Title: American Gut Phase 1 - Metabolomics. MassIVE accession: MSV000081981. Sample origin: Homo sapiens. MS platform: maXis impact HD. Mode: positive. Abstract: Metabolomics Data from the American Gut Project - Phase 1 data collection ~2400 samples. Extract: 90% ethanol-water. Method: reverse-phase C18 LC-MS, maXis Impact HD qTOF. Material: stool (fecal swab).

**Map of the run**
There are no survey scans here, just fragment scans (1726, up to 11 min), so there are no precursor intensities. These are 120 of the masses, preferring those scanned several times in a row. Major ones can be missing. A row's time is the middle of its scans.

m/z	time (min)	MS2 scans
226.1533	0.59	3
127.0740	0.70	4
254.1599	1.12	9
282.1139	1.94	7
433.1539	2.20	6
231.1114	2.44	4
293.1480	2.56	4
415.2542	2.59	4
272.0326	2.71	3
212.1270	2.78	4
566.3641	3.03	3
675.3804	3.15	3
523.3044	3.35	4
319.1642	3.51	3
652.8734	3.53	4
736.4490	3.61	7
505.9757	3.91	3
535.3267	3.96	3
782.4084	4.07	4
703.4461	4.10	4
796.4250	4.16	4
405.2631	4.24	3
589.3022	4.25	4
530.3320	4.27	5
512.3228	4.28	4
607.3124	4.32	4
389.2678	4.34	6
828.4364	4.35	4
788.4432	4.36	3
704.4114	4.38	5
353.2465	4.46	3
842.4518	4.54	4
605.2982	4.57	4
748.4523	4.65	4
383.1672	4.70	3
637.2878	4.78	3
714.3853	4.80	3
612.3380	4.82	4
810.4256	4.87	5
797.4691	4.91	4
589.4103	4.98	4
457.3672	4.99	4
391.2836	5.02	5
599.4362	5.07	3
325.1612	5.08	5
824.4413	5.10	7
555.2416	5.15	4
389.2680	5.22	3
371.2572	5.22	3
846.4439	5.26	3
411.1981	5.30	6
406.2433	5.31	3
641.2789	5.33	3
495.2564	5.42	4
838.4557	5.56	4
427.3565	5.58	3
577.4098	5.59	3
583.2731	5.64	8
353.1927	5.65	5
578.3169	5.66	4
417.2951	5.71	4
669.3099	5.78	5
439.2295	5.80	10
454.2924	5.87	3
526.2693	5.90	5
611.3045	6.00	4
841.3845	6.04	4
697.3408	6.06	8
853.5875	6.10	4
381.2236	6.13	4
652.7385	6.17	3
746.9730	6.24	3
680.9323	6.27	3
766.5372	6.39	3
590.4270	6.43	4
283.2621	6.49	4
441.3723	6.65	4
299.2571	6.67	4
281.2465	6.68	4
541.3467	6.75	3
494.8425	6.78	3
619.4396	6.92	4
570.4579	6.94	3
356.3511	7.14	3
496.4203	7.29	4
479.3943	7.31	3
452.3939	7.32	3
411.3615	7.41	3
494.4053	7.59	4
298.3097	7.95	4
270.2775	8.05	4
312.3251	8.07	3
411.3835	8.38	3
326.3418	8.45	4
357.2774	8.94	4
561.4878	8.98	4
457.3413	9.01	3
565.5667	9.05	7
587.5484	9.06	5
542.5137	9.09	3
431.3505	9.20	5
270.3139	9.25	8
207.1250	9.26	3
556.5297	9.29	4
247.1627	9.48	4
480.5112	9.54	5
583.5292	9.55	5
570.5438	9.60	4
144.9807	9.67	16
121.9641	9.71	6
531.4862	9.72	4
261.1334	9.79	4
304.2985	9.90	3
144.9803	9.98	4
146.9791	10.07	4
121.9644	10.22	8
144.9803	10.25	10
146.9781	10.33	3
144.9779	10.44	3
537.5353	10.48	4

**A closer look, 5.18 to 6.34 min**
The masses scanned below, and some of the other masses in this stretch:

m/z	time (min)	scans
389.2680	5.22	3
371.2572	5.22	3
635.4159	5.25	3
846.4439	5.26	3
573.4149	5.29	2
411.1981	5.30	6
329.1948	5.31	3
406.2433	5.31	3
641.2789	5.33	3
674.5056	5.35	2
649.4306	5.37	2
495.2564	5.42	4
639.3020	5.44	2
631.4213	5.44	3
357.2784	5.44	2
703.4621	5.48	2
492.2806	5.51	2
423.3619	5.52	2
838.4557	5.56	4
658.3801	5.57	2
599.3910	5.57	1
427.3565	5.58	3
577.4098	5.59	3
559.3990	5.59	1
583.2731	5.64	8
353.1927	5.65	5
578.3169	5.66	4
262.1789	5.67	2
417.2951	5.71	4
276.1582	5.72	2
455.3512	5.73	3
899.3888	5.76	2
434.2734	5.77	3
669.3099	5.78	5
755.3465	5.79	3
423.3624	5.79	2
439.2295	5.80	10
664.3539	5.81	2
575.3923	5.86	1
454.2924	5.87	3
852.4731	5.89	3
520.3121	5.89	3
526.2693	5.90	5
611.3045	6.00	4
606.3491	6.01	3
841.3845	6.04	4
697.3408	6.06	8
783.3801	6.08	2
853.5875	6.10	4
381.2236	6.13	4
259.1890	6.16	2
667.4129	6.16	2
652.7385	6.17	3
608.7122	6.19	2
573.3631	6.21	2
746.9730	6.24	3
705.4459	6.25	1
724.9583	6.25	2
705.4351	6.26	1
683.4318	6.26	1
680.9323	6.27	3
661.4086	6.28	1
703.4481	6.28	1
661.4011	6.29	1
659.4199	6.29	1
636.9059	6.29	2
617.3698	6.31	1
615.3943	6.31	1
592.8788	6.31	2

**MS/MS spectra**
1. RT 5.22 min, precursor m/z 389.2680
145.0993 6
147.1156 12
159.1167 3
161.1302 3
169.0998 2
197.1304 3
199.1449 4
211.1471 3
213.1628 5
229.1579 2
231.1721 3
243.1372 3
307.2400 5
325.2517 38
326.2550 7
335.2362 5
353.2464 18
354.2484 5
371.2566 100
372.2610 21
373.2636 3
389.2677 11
The ion is C24H37O4+. (p = 1.00). Likely class: Steroids and steroid derivatives.
Peaks: 147.1156: C11H15+; 213.1628: C16H21+; 307.2400: C23H31+; 325.2517: C23H33O+ (CH2O2 + H2O lost); 335.2362: C24H31O+ (3 H2O lost); 353.2464: C24H33O2+ (2 H2O lost); 371.2566: C24H35O3+ (H2O lost); 389.2677: C24H37O4+ (precursor)

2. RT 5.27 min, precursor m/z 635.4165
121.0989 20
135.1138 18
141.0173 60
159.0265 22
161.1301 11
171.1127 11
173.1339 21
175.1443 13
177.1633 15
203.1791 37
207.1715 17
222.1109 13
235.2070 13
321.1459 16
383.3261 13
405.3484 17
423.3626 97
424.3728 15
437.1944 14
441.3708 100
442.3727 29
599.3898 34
The ion is C36H59O9+. (p = 0.98).
Peaks: 141.0173: C6H5O4+; 177.1633: C13H21+; 203.1791: C15H23+; 321.1459: C21H21O3+; 405.3484: C30H45+; 423.3626: C30H47O+; 441.3708: C30H49O2+; 599.3898: C36H55O7+ (2 H2O lost)

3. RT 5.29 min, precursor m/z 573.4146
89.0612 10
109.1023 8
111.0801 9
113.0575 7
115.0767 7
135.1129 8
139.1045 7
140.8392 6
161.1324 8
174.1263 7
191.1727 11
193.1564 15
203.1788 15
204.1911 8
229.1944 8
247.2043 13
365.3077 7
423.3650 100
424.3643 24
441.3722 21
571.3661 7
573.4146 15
Tentative composition C35H57O6+.

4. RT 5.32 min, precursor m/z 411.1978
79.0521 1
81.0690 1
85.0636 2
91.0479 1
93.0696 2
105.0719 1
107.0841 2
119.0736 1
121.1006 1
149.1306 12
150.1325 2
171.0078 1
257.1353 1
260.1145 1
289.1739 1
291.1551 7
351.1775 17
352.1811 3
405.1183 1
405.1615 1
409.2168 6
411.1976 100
Ion C19H32NaO8+, likely [M+Na]+ of C19H32O8; structure open. (p = 0.95).
Peaks: 81.0690: C6H9+; 93.0696: C7H9+; 121.1006: C9H13+; 257.1353: C11H22NaO5+; 291.1551: C15H24NaO4+; 351.1775: C17H28NaO6+ (C2H4O2 lost); 411.1976: C19H32NaO8+ (precursor)

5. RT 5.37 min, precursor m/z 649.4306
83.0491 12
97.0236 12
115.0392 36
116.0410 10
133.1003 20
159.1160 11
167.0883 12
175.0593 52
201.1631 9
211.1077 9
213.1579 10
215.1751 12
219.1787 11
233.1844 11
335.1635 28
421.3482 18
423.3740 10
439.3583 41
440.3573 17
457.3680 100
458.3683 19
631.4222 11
The ion is C37H61O9+. (p = 0.98).
Peaks: 83.0491: C5H7O+; 115.0392: C5H7O3+; 133.1003: C10H13+; 159.1160: C12H15+; 175.0593: C7H11O5+; 201.1631: C15H21+; 335.1635: C22H23O3+; 421.3482: C30H45O+; 439.3583: C30H47O2+; 457.3680: C30H49O3+; 631.4222: C37H59O8+ (H2O lost)

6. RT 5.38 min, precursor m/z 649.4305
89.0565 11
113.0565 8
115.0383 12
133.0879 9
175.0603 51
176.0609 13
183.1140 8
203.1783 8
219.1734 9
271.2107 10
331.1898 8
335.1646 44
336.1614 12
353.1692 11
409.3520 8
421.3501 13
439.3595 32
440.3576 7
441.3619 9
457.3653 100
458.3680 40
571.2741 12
The ion is C37H61O9+. (p = 0.97).
Peaks: 115.0383: C5H7O3+; 175.0603: C7H11O5+; 203.1783: C15H23+; 219.1734: C15H23O+; 331.1898: C20H27O4+; 335.1646: C22H23O3+; 421.3501: C23H49O6+; 457.3653: C30H49O3+

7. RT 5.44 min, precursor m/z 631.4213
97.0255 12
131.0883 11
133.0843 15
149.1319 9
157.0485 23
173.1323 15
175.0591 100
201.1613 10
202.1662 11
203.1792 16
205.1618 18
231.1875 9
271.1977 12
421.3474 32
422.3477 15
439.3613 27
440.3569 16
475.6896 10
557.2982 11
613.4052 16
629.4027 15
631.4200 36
The ion is C37H59O8+. (p = 0.96). Likely class: Prenol lipids.
Peaks: 149.1319: C11H17+; 157.0485: C7H9O4+; 173.1323: C13H17+; 175.0591: C7H11O5+; 203.1792: C15H23+; 421.3474: C30H45O+; 613.4052: C37H57O7+ (H2O lost); 631.4200: C37H59O8+ (precursor)

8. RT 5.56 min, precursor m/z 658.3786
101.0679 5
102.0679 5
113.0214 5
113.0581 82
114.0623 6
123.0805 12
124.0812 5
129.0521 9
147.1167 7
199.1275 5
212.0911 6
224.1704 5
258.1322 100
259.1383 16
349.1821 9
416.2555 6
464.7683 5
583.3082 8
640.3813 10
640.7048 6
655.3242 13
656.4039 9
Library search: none. Formula: undetermined. Small ions: 147.1167 C11H15+, 123.0805 C8H11O+.

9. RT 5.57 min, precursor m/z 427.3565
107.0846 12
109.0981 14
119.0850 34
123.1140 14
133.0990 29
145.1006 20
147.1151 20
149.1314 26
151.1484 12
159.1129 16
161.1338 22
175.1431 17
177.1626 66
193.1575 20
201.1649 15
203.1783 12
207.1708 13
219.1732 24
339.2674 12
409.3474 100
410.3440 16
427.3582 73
The ion is C29H47O2+. (p = 1.00).
Peaks: 107.0846: C8H11+; 119.0850: C9H11+; 145.1006: C11H13+; 149.1314: C11H17+; 151.1484: C11H19+; 177.1626: C13H21+; 193.1575: C13H21O+; 203.1783: C15H23+; 219.1732: C15H23O+; 339.2674: C24H35O+ (C5H12O lost); 409.3474: C29H45O+ (H2O lost); 427.3582: C29H47O2+ (precursor)

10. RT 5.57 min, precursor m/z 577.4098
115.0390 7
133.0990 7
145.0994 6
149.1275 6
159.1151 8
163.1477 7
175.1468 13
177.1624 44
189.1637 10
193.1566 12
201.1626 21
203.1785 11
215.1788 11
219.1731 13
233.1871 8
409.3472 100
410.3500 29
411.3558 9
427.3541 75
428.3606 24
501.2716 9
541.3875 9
The ion is C34H57O7+. (p = 1.00).
Peaks: 115.0390: C5H7O3+; 163.1477: C12H19+; 175.1468: C13H19+; 177.1624: C13H21+; 189.1637: C14H21+; 201.1626: C15H21+; 203.1785: C15H23+; 215.1788: C16H23+; 219.1731: C15H23O+; 409.3472: C29H45O+; 427.3541: C29H47O2+; 541.3875: C34H53O5+ (2 H2O lost)

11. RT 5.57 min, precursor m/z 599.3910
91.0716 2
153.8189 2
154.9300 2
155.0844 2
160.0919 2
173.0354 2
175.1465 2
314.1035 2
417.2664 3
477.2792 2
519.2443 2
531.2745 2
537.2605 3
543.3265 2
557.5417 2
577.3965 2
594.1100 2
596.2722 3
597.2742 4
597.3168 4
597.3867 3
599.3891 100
The ion is C34H56NaO7+. Another ion of the same compound would help confirm this.

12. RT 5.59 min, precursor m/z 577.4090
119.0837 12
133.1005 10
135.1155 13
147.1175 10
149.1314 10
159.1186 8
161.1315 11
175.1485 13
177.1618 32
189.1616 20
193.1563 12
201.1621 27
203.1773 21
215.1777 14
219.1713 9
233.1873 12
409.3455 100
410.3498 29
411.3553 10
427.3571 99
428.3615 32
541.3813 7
The ion is C34H57O7+. (p = 1.00).
Peaks: 133.1005: C10H13+; 147.1175: C11H15+; 149.1314: C11H17+; 161.1315: C12H17+; 175.1485: C13H19+; 215.1777: C16H23+; 409.3455: C29H45O+; 427.3571: C29H47O2+

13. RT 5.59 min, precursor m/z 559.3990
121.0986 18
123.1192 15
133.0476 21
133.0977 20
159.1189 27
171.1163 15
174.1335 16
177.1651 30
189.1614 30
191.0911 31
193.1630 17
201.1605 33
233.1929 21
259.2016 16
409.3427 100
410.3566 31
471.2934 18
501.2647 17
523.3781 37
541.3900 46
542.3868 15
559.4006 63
The ion is C34H55O6+.

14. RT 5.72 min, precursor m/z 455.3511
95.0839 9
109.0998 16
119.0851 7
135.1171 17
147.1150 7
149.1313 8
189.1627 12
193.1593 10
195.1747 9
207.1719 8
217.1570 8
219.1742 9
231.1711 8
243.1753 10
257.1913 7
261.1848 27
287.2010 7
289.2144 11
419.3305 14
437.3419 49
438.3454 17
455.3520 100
The ion is C30H47O3+. (p = 1.00). Likely class: Prenol lipids.
Peaks: 119.0851: C9H11+; 135.1171: C10H15+; 149.1313: C11H17+; 189.1627: C14H21+; 193.1593: C13H21O+; 195.1747: C13H23O+; 217.1570: C15H21O+; 219.1742: C15H23O+; 243.1753: C17H23O+; 261.1848: C17H25O2+; 287.2010: C19H27O2+; 289.2144: C19H29O2+; 419.3305: C30H43O+ (2 H2O lost); 437.3419: C30H45O2+ (H2O lost); 455.3520: C30H47O3+ (precursor)

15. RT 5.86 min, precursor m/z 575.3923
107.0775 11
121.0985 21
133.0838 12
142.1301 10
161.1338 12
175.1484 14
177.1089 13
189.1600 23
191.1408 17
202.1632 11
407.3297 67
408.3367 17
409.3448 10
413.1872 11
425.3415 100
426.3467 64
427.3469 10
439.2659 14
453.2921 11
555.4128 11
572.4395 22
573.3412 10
Tentative composition C34H55O7+. (p = 0.84).
Peaks: 175.1484: C13H19+; 407.3297: C29H43O+; 408.3367: C29H44O+•; 409.3448: C29H45O+; 425.3415: C29H45O2+; 426.3467: C29H46O2+•; 439.2659: C24H39O7+

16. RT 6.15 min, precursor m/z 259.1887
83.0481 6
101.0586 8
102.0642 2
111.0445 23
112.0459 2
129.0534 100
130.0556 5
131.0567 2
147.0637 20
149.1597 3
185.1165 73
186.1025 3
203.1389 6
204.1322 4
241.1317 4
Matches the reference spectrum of dibutyladipate. Formula C14H26O4, ion [M+H]+, structure CCCCOC(=O)CCCCC(=O)OCCCC. Isomers are not excluded. Compound class: Lipids and lipid-like molecules / Fatty Acyls.
Peaks: 83.0481: C5H7O+; 101.0586: C5H9O2+ (piece *C(=O)OCCCC); 111.0445: C6H7O2+; 129.0534: C6H9O3+; 185.1165: C10H17O3+ (piece *C(=O)CCCCC(=O)OCCCC)

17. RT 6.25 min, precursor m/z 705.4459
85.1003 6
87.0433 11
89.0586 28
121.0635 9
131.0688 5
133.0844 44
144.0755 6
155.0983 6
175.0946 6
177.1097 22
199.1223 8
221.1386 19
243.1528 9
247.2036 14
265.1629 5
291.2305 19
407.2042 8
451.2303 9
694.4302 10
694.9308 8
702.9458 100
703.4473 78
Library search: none. Formula: undetermined. Small ions: 144.0755 C5H10N3O2+, 89.0586 C4H9O2+, 87.0433 C4H7O2+, 85.1003 C6H13+. Commonly read as 89.0586 (polyethylene glycol unit), though other structures fit.

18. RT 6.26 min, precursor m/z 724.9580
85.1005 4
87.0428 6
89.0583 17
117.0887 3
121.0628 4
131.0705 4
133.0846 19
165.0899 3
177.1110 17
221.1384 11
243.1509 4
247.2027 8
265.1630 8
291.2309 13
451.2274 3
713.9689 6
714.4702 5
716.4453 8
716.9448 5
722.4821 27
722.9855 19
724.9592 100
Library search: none. Formula: undetermined. Small ions: 131.0705 C6H11O3+, 85.1005 C6H13+.

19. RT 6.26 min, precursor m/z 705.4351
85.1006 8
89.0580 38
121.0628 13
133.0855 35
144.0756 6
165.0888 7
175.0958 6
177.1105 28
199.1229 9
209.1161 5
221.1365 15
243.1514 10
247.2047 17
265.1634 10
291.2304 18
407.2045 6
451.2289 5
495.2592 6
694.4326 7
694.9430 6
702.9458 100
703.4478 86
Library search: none. Formula: undetermined. Small ions: 144.0756 C5H10N3O2+, 85.1006 C6H13+.

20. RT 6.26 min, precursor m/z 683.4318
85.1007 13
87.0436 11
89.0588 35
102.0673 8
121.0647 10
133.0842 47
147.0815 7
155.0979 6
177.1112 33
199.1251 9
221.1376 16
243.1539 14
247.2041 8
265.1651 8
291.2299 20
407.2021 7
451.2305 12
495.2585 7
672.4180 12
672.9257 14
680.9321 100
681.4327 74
Tentative composition C35H64NaO11+. A better scan would help confirm this.

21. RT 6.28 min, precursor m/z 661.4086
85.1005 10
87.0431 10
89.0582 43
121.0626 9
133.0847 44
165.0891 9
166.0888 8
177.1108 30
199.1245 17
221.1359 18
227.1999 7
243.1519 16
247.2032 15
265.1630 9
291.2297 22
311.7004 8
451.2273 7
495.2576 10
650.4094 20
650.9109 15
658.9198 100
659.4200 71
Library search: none. Formula: undetermined. Small ions: 87.0431 C4H7O2+, 85.1005 C6H13+.

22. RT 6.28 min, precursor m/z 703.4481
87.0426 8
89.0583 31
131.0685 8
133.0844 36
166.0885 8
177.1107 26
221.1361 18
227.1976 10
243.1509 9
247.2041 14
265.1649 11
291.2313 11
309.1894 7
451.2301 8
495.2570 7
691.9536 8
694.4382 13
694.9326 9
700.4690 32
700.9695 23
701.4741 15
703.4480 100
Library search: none. Formula: undetermined.

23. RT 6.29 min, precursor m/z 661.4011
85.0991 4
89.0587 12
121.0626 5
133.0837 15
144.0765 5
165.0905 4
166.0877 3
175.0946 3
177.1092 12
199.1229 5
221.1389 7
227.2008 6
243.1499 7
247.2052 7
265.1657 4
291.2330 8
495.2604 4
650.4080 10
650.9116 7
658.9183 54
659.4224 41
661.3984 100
Tentative composition C30H61O15+.

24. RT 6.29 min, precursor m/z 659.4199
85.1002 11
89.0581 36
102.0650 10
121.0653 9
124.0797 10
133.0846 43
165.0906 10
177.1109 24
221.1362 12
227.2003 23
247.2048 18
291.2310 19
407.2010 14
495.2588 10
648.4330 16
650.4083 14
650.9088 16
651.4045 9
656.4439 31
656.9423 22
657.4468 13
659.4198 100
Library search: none. Formula: undetermined. Small ions: 121.0653 C8H9O+, 102.0650 C3H8N3O+, 85.1002 C6H13+.

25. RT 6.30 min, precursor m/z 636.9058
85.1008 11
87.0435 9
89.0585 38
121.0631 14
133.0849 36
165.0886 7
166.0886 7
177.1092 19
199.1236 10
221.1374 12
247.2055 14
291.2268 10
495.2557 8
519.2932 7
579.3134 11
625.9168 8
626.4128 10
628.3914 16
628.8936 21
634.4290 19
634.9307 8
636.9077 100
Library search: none. Formula: undetermined. Small ions: 87.0435 C4H7O2+, 85.1008 C6H13+.

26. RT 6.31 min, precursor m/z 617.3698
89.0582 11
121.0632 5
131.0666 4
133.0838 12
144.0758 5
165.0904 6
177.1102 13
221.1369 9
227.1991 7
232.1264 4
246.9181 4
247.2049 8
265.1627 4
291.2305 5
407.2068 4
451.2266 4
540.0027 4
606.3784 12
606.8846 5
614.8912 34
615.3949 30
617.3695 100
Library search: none. Formula: undetermined. Small ions: 144.0758 C5H10N3O2+.

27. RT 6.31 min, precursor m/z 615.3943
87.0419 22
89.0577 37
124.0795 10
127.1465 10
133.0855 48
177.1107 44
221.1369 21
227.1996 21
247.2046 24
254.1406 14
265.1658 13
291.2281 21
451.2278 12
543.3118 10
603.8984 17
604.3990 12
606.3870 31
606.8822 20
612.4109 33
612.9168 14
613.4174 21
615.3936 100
Tentative composition C29H59O13+. A better scan would help confirm this.

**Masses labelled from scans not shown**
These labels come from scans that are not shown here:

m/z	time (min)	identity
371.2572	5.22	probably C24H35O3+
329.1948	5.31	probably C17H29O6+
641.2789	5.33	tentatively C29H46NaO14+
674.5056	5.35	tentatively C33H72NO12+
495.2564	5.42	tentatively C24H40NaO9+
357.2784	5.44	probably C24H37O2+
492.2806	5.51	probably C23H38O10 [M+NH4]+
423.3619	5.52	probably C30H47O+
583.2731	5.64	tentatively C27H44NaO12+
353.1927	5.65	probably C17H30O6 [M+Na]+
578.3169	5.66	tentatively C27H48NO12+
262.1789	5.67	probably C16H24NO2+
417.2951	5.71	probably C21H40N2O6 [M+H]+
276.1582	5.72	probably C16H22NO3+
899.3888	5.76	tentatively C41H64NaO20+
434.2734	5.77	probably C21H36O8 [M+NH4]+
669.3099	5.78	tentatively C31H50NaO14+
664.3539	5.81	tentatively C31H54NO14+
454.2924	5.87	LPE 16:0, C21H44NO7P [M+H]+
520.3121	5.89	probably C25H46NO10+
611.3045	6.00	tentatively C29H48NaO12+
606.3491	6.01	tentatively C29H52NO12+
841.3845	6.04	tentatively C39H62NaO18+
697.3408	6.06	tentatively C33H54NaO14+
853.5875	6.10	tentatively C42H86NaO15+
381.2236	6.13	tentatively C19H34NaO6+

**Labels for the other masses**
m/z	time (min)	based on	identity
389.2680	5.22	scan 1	C24H37O4+
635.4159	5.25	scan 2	C36H59O9+
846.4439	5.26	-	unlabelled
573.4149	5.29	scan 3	tentatively C35H57O6+
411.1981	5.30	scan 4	probably C19H32O8 [M+Na]+
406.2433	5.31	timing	probably [M+NH4]+ of the molecule that gives 411.1981 (C19H32O8)
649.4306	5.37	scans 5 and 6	C37H61O9+
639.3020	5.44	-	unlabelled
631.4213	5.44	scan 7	C37H59O8+
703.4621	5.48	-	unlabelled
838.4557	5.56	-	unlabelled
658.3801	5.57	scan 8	unlabelled
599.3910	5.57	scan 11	probably C34H56NaO7+
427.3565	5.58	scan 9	C29H47O2+
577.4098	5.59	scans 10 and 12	C34H57O7+
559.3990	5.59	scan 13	probably C34H55O6+
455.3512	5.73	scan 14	C30H47O3+
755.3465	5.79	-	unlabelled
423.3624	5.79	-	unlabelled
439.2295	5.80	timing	probably [M+Na]+ of the molecule that gives 434.2734 (C21H36O8)
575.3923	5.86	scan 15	tentatively C34H55O7+
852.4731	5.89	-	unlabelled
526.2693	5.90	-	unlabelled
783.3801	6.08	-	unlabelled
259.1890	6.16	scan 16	putatively dibutyladipate, C14H26O4 [M+H]+, usually a lab contaminant
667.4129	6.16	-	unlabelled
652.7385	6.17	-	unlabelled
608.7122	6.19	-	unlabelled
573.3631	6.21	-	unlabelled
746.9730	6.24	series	likely an ethoxylated polymer, one of a series with steps of C2H4O
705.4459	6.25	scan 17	unlabelled
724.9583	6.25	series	likely an ethoxylated polymer, one of a series with steps of C2H4O
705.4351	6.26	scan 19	unlabelled
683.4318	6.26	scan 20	tentatively C35H64NaO11+
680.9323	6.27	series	likely an ethoxylated polymer, one of a series with steps of C2H4O
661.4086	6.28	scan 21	unlabelled
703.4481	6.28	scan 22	unlabelled
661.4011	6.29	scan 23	tentatively C30H61O15+
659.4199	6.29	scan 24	unlabelled
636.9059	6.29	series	likely an ethoxylated polymer, one of a series with steps of C2H4O
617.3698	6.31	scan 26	unlabelled
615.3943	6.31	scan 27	tentatively C29H59O13+
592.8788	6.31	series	likely an ethoxylated polymer, one of a series with steps of C2H4O

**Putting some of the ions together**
- At 5.30 min, 2 masses probably come from one molecule, C19H32O8: 411.1981 [M+Na]+ and 406.2433 [M+NH4]+.
- At 5.77 min, 2 masses probably come from one molecule, C21H36O8: 434.2734 [M+NH4]+ and 439.2295 [M+Na]+.